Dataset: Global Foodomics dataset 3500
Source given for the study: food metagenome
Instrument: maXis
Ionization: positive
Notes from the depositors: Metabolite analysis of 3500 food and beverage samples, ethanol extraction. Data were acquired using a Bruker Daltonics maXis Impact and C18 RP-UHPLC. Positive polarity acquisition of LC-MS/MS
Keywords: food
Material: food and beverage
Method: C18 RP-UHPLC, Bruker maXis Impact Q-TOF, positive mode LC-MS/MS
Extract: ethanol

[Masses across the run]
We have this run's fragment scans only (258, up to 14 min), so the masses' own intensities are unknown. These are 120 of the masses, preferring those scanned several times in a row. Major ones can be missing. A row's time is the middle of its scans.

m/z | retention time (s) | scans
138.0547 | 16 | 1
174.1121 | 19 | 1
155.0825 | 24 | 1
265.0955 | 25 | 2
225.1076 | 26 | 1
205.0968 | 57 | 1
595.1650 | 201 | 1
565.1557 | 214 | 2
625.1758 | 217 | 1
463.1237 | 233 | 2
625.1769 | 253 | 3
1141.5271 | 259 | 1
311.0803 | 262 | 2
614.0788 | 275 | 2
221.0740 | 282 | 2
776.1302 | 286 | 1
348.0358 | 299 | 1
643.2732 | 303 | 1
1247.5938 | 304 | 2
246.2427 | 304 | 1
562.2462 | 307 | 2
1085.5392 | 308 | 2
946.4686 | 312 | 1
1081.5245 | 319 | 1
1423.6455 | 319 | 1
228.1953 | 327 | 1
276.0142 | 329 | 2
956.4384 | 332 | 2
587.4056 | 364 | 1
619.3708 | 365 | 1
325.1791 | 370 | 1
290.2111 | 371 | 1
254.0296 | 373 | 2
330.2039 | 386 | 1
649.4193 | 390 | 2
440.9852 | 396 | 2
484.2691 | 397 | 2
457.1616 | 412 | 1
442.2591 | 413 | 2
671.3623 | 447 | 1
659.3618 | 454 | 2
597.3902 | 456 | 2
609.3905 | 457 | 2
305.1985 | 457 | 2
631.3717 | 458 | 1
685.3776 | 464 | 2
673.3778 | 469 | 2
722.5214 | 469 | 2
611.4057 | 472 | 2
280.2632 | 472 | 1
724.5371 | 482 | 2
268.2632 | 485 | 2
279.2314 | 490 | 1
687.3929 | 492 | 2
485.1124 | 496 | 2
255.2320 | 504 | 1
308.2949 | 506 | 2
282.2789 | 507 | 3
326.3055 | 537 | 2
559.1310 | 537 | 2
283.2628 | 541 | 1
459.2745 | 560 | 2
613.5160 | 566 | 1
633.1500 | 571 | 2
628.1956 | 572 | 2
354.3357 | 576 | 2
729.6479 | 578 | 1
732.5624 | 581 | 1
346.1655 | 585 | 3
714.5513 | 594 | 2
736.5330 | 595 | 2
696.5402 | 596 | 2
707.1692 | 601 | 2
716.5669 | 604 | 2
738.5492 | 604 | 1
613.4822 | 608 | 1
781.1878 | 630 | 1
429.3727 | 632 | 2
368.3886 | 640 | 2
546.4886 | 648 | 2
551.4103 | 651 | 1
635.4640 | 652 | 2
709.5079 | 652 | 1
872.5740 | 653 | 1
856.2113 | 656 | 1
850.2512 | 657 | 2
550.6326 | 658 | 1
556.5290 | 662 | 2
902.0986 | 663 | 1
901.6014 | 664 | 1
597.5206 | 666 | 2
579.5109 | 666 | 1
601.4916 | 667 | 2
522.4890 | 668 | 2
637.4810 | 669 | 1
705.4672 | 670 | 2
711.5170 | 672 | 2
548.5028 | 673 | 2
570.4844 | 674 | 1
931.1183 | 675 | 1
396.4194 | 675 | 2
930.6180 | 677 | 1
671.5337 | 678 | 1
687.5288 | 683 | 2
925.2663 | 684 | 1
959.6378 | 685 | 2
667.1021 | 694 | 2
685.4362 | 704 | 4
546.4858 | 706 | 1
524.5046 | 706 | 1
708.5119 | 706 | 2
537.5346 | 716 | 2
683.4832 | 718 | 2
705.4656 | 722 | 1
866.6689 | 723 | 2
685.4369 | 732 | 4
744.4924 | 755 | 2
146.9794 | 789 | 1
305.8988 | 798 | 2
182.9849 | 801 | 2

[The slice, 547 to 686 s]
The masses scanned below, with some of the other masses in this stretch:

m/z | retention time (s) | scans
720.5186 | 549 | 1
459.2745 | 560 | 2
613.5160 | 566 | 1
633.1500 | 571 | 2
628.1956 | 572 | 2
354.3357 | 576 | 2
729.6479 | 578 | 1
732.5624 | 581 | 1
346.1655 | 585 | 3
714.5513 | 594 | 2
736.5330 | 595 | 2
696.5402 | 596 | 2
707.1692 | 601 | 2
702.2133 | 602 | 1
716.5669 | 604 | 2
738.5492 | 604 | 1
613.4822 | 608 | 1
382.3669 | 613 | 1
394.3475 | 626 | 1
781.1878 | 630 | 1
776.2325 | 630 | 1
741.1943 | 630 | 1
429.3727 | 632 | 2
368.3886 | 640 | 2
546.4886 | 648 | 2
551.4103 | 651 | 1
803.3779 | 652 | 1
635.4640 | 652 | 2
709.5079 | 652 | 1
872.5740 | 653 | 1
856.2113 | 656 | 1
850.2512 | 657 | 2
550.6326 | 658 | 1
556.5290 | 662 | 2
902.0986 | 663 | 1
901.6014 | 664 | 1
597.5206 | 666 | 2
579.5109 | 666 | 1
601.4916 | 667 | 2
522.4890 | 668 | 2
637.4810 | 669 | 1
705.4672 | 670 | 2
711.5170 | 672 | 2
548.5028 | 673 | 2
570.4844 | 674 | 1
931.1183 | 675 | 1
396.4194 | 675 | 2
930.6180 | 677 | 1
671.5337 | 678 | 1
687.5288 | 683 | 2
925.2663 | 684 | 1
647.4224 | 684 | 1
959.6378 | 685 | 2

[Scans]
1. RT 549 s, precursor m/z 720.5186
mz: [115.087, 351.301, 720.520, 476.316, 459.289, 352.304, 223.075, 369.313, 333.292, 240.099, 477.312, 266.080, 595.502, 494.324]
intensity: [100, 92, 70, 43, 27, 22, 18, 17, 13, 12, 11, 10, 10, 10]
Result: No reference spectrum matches. Ranked ion formulas (unconfirmed): C37H74N3O8S+, score 0.20. Low-mass fragments fit 115.087 C5H11N2O+.

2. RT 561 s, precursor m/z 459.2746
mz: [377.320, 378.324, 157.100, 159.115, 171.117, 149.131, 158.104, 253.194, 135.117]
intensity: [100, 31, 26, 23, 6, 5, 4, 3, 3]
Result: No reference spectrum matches. No formula scored well. Low-mass fragments fit 171.117 C13H15+, 157.100 C12H13+.

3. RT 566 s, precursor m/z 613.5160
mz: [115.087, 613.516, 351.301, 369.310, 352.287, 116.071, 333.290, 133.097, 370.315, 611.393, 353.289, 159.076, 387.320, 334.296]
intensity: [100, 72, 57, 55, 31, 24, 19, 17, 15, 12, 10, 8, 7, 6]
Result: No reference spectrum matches. No formula scored well. Low-mass fragments fit 159.076 C6H11N2O3+, 133.097 C5H13N2O2+, 116.071 C5H10NO2+, 115.087 C5H11N2O+.

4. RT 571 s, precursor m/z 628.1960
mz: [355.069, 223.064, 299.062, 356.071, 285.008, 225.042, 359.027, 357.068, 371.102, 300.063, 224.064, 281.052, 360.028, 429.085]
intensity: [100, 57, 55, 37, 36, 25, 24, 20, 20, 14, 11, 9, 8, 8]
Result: Likely siloxane background ion.

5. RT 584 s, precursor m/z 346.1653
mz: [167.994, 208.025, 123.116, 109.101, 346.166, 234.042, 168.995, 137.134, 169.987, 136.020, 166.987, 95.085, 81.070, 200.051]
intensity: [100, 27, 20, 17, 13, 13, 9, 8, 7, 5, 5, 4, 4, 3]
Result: Tentative composition C19H24NO5+. This spectrum alone may not be enough to confirm it.

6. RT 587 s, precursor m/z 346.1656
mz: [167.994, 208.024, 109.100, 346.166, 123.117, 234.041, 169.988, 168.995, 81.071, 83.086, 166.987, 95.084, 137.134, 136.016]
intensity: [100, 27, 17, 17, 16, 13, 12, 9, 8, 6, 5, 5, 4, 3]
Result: Tentative composition C19H24NO5+. This spectrum alone may not be enough to confirm it.

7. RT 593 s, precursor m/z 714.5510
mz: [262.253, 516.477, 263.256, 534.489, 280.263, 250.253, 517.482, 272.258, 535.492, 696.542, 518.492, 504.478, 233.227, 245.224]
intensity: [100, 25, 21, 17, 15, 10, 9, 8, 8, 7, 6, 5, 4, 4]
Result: A weak lead: HexCer 34:2;O3, C40H75NO9, [M+H]+.
Annotated peaks:
- m/z 250.253 C17H32N+
- m/z 262.253 C18H32N+
- m/z 272.258 C16H34NO2+
- m/z 280.263 C18H34NO+
- m/z 504.478 C33H62NO2+
- m/z 516.477 C34H62NO2+
- m/z 518.492 C34H64NO2+
- m/z 534.489 C34H64NO3+
- m/z 696.542 C40H74NO8+ (loss of H2O)

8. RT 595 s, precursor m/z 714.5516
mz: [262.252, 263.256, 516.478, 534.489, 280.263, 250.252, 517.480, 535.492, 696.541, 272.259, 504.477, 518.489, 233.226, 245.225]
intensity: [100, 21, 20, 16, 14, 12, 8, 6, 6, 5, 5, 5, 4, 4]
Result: A weak lead: HexCer 34:2;O3, C40H75NO9, [M+H]+.
Annotated peaks:
- m/z 233.226 C17H29+
- m/z 250.252 C17H32N+
- m/z 262.252 C18H32N+
- m/z 272.259 C16H34NO2+
- m/z 280.263 C18H34NO+
- m/z 504.477 C33H62NO2+
- m/z 516.478 C34H62NO2+
- m/z 534.489 C34H64NO3+
- m/z 696.541 C40H74NO8+ (loss of H2O)

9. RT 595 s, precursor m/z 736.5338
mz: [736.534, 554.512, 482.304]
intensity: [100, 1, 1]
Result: Comes out with scan 7, and the two masses fit one molecule, C40H75NO9, as [M+H]+ there and [M+Na]+ here. So this ion is probably C40H75NNaO9+.
Annotated peaks:
- m/z 554.512 C34H68NO4+
- m/z 736.534 C40H75NNaO9+ (precursor)

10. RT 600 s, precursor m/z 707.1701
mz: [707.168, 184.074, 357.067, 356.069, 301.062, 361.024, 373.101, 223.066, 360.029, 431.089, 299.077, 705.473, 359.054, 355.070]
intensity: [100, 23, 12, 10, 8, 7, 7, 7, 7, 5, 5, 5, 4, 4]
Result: Likely siloxane background ion. This scan alone may not settle the call.

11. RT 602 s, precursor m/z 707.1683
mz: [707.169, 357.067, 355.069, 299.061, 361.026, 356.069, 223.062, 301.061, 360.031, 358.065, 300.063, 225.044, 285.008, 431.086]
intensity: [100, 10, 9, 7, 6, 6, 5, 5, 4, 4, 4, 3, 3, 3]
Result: Likely siloxane background ion. This scan alone may not settle the call.

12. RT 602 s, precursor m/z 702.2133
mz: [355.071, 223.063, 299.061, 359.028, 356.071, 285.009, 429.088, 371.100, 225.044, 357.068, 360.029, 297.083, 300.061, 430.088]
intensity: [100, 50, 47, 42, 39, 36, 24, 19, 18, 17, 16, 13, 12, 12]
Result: Likely siloxane background ion.

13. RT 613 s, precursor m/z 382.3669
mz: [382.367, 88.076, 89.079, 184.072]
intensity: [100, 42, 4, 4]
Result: Tentative composition C24H48NO2+.
Annotated peaks:
- m/z 88.076 C4H10NO+
- m/z 382.367 C24H48NO2+ (precursor)

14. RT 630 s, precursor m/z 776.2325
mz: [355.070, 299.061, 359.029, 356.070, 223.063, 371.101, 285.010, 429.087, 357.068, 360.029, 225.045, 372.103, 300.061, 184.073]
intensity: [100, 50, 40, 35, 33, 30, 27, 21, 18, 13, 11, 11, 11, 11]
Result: Likely siloxane background ion.

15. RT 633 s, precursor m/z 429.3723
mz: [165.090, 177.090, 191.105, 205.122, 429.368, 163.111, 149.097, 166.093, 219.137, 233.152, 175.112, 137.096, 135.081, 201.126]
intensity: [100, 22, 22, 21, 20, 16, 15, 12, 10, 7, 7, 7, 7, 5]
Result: Ion C29H49O2+, likely [M+H]+ of C29H48O2; structure open. Class: Prenol lipids.
Annotated peaks:
- m/z 135.081 C9H11O+
- m/z 137.096 C9H13O+
- m/z 149.097 C10H13O+
- m/z 163.111 C11H15O+
- m/z 165.090 C10H13O2+
- m/z 175.112 C12H15O+
- m/z 177.090 C11H13O2+
- m/z 201.126 C14H17O+
- m/z 205.122 C13H17O2+
- m/z 219.137 C14H19O2+
- m/z 233.152 C15H21O2+
- m/z 429.368 C29H49O2+ (precursor)

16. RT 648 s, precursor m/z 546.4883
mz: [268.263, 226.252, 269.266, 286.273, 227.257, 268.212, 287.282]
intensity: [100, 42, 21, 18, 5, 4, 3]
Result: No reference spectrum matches. Ranked ion formulas (unconfirmed): C35H64NO3+, score 0.81. Top candidate: [M+H]+ of C35H63NO3. If C35H64NO3+: fragments: 286.273 C17H36NO2+, 268.263 C17H34NO+, 226.252 C15H32N+.

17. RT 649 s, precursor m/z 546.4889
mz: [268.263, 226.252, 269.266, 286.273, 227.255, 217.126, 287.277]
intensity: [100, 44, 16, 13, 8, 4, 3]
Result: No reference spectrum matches. Ranked ion formulas (unconfirmed): C35H64NO3+, score 0.79. Top candidate: [M+H]+ of C35H63NO3. If C35H64NO3+: assigned ions: 286.273 C17H36NO2+, 268.263 C17H34NO+, 226.252 C15H32N+.

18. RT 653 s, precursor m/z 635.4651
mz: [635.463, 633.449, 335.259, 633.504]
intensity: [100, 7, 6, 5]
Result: Tentative composition C39H64NaO5+. This scan alone may not settle the call.

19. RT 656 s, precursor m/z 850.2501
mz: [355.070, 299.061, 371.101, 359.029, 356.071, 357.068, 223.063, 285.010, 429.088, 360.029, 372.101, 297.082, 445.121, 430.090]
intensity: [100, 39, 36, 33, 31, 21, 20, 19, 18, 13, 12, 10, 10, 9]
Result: Likely siloxane background ion.

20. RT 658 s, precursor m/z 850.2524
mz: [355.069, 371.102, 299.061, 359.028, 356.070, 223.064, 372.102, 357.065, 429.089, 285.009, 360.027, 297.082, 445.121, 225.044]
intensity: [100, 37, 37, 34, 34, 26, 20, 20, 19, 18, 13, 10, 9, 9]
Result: Likely siloxane background ion.

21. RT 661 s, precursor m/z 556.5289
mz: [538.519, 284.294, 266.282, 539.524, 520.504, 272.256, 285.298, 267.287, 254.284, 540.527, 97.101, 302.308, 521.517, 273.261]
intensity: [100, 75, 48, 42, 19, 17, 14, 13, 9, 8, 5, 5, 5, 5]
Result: Probably Cer 34:0;O3, C34H69NO4, as [M+H]+.
Annotated peaks:
- m/z 97.101 C7H13+
- m/z 254.284 C17H36N+
- m/z 284.294 C18H38NO+
- m/z 538.519 C34H68NO3+ (loss of H2O)

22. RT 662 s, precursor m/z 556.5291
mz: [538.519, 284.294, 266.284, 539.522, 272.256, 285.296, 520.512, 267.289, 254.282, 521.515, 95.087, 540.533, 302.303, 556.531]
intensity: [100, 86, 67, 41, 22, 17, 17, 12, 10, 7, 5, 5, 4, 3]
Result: Probably Cer 34:0;O3, C34H69NO4, as [M+H]+.
Annotated peaks:
- m/z 266.284 C18H36N+
- m/z 284.294 C18H38NO+
- m/z 538.519 C34H68NO3+ (loss of H2O)
- m/z 556.531 C34H70NO4+ (precursor)

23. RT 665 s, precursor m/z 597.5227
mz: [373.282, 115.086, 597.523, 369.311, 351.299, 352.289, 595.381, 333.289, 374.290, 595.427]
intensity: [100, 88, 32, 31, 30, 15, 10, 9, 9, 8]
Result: Ion C35H69N2O5+, likely [M+H]+ of C35H68N2O5; structure open. Class: Carboxylic acids and derivatives.
Annotated peaks:
- m/z 115.086 C5H11N2O+
- m/z 351.299 C21H39N2O2+
- m/z 369.311 C21H41N2O3+
- m/z 374.290 C20H40NO5+
- m/z 597.523 C35H69N2O5+ (precursor)
Ranked candidates for C35H68N2O5 [M+H]+:
- CCCCCCCCCCCCCC(=O)OC(CCCCCCCCCCCCC)CC(=O)NC(CCCN)C(=O)O (in silico): 7%
- NAOrn 14:0/16:0, CCCCCCCCCCCCCC(=O)OC(CCCCCCCC)CCCCCCC(=O)NC(CCCN)C(=O)O: 5%
- CCCCCCCCCCCCCC(=O)OC(CCCCCCC)CCCCCCCC(=O)NC(CCCN)C(=O)O (in silico): 4%
- not listed: 84%

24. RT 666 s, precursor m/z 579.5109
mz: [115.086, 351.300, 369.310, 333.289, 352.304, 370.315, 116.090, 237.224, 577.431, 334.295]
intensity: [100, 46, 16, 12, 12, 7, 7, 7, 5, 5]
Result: Comes out with scan 23, and together they fit one molecule, C35H68N2O5, as [M+H]+ there and [M+H-H2O]+ here. That would make the ion C35H67N2O4+.
Annotated peaks:
- m/z 115.086 C5H11N2O+
- m/z 333.289 C21H37N2O+
- m/z 334.295 C18H40NO4+
- m/z 351.300 C21H39N2O2+
- m/z 369.310 C21H41N2O3+

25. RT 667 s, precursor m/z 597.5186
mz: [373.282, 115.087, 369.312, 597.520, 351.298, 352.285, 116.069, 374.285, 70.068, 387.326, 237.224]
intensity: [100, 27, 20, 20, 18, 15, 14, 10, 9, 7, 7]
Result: Ion C35H69N2O5+, likely [M+H]+ of C35H68N2O5; structure open.
Annotated peaks:
- m/z 115.087 C5H11N2O+
- m/z 352.285 C21H38NO3+
- m/z 369.312 C21H41N2O3+
- m/z 597.520 C35H69N2O5+ (precursor)
Ranked candidates for C35H68N2O5 [M+H]+:
- CCCCCCCCCCCCCC(=O)OC(CCCCCCCCCCCCC)CC(=O)NC(CCCN)C(=O)O (in silico): 7%
- NAOrn 14:0/16:0, CCCCCCCCCCCCCC(=O)OC(CCCCCCCC)CCCCCCC(=O)NC(CCCN)C(=O)O: 5%
- CCCCCCCCCCCCCC(=O)OC(CCCCCCC)CCCCCCCC(=O)NC(CCCN)C(=O)O (in silico): 4%
- not listed: 84%

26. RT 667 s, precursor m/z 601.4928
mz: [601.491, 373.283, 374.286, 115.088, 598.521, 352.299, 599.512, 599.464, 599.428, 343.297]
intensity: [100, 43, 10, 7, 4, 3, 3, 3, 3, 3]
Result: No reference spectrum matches. Ranked ion formulas (unconfirmed): C37H65N2O4+, score 0.16.

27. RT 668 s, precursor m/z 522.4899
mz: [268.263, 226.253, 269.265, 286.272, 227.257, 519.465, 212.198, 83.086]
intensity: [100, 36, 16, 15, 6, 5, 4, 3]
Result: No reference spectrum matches. Ranked ion formulas (unconfirmed): C33H64NO3+, score 0.44.

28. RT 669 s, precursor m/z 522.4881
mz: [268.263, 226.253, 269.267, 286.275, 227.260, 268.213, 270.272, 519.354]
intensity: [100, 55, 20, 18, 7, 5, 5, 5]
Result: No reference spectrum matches. Ranked ion formulas (unconfirmed): C33H64NO3+, score 0.67. Top candidate: [M+H]+ of C33H63NO3. If C33H64NO3+: assigned ions: 286.275 C17H36NO2+, 268.263 C17H34NO+, 226.253 C15H32N+.

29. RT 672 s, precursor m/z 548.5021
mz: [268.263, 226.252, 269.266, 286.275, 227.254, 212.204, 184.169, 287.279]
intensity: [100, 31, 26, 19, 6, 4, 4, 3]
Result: Tentative composition C35H66NO3+. This scan alone may not settle the call.
Annotated peaks:
- m/z 226.252 C15H32N+
- m/z 268.263 C17H34NO+
- m/z 286.275 C17H36NO2+

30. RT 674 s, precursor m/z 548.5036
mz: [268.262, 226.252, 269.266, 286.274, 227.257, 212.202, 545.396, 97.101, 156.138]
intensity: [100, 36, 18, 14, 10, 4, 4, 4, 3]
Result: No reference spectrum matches. Ranked ion formulas (unconfirmed): C35H66NO3+, score 0.88. Top candidate: [M+H]+ of C35H65NO3. If C35H66NO3+: assigned product ions: 286.274 C17H36NO2+, 268.262 C17H34NO+, 226.252 C15H32N+.

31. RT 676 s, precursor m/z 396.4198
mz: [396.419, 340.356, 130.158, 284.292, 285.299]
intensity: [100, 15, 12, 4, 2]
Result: Ion formula C26H54NO+; adduct and structure open. This scan alone may not settle the call.

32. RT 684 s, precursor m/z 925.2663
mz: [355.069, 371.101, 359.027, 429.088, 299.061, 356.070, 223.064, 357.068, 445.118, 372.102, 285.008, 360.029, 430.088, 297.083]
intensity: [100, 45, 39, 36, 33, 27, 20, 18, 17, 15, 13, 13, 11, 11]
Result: Likely siloxane background ion.

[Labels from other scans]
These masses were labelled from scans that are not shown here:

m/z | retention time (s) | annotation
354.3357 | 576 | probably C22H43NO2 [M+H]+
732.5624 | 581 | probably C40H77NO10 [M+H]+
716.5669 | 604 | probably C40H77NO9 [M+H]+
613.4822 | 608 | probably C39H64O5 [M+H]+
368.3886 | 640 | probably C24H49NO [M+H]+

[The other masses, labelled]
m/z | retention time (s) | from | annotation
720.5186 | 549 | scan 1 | unknown
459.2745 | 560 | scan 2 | unknown
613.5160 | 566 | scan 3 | unknown
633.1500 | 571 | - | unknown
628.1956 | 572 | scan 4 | probably a siloxane background ion
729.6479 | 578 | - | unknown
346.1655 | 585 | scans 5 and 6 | tentatively C19H24NO5+
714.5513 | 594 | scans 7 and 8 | tentatively HexCer 34:2;O3, C40H75NO9 [M+H]+
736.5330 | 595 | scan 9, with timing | probably [M+Na]+ of the molecule that gives 714.5513 (tentatively HexCer 34:2;O3)
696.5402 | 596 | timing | probably [M+H-H2O]+ of the molecule that gives 714.5513 (tentatively HexCer 34:2;O3)
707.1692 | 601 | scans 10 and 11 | probably a siloxane background ion
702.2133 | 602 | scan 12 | probably a siloxane background ion
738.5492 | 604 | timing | probably [M+Na]+ of the molecule that gives 716.5669 (C40H77NO9)
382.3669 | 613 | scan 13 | tentatively C24H48NO2+
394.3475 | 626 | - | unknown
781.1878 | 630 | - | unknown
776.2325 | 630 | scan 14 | probably a siloxane background ion
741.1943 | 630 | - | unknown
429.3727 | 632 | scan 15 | probably C29H48O2 [M+H]+
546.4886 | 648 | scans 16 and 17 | unknown
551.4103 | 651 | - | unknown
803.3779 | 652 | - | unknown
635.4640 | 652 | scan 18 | tentatively C39H64NaO5+
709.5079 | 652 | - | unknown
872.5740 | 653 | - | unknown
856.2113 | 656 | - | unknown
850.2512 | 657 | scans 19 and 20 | probably a siloxane background ion
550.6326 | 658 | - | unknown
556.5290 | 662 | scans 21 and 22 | likely Cer 34:0;O3, C34H69NO4 [M+H]+
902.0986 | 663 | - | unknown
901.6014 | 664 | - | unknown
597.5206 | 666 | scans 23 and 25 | probably C35H68N2O5 [M+H]+
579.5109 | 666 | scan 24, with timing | probably [M+H-H2O]+ of the molecule that gives 597.5206 (C35H68N2O5)
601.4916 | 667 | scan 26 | unknown
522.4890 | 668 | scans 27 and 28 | unknown
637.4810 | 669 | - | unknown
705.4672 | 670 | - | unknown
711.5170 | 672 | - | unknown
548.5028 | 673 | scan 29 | tentatively C35H66NO3+
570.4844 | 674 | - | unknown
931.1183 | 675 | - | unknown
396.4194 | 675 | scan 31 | probably C26H54NO+
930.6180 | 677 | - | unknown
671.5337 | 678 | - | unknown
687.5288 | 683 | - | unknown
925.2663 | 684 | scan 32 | probably a siloxane background ion
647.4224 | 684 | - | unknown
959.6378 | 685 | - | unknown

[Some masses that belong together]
- At 594 s, 3 masses probably come from one molecule, tentatively HexCer 34:2;O3 (C40H75NO9): 714.5513 [M+H]+, 736.5330 [M+Na]+ and 696.5402 [M+H-H2O]+.
- At 604 s, 2 masses probably come from one molecule, C40H77NO9: 716.5669 [M+H]+ and 738.5492 [M+Na]+.
- At 666 s, 2 masses probably come from one molecule, C35H68N2O5: 597.5206 [M+H]+ and 579.5109 [M+H-H2O]+.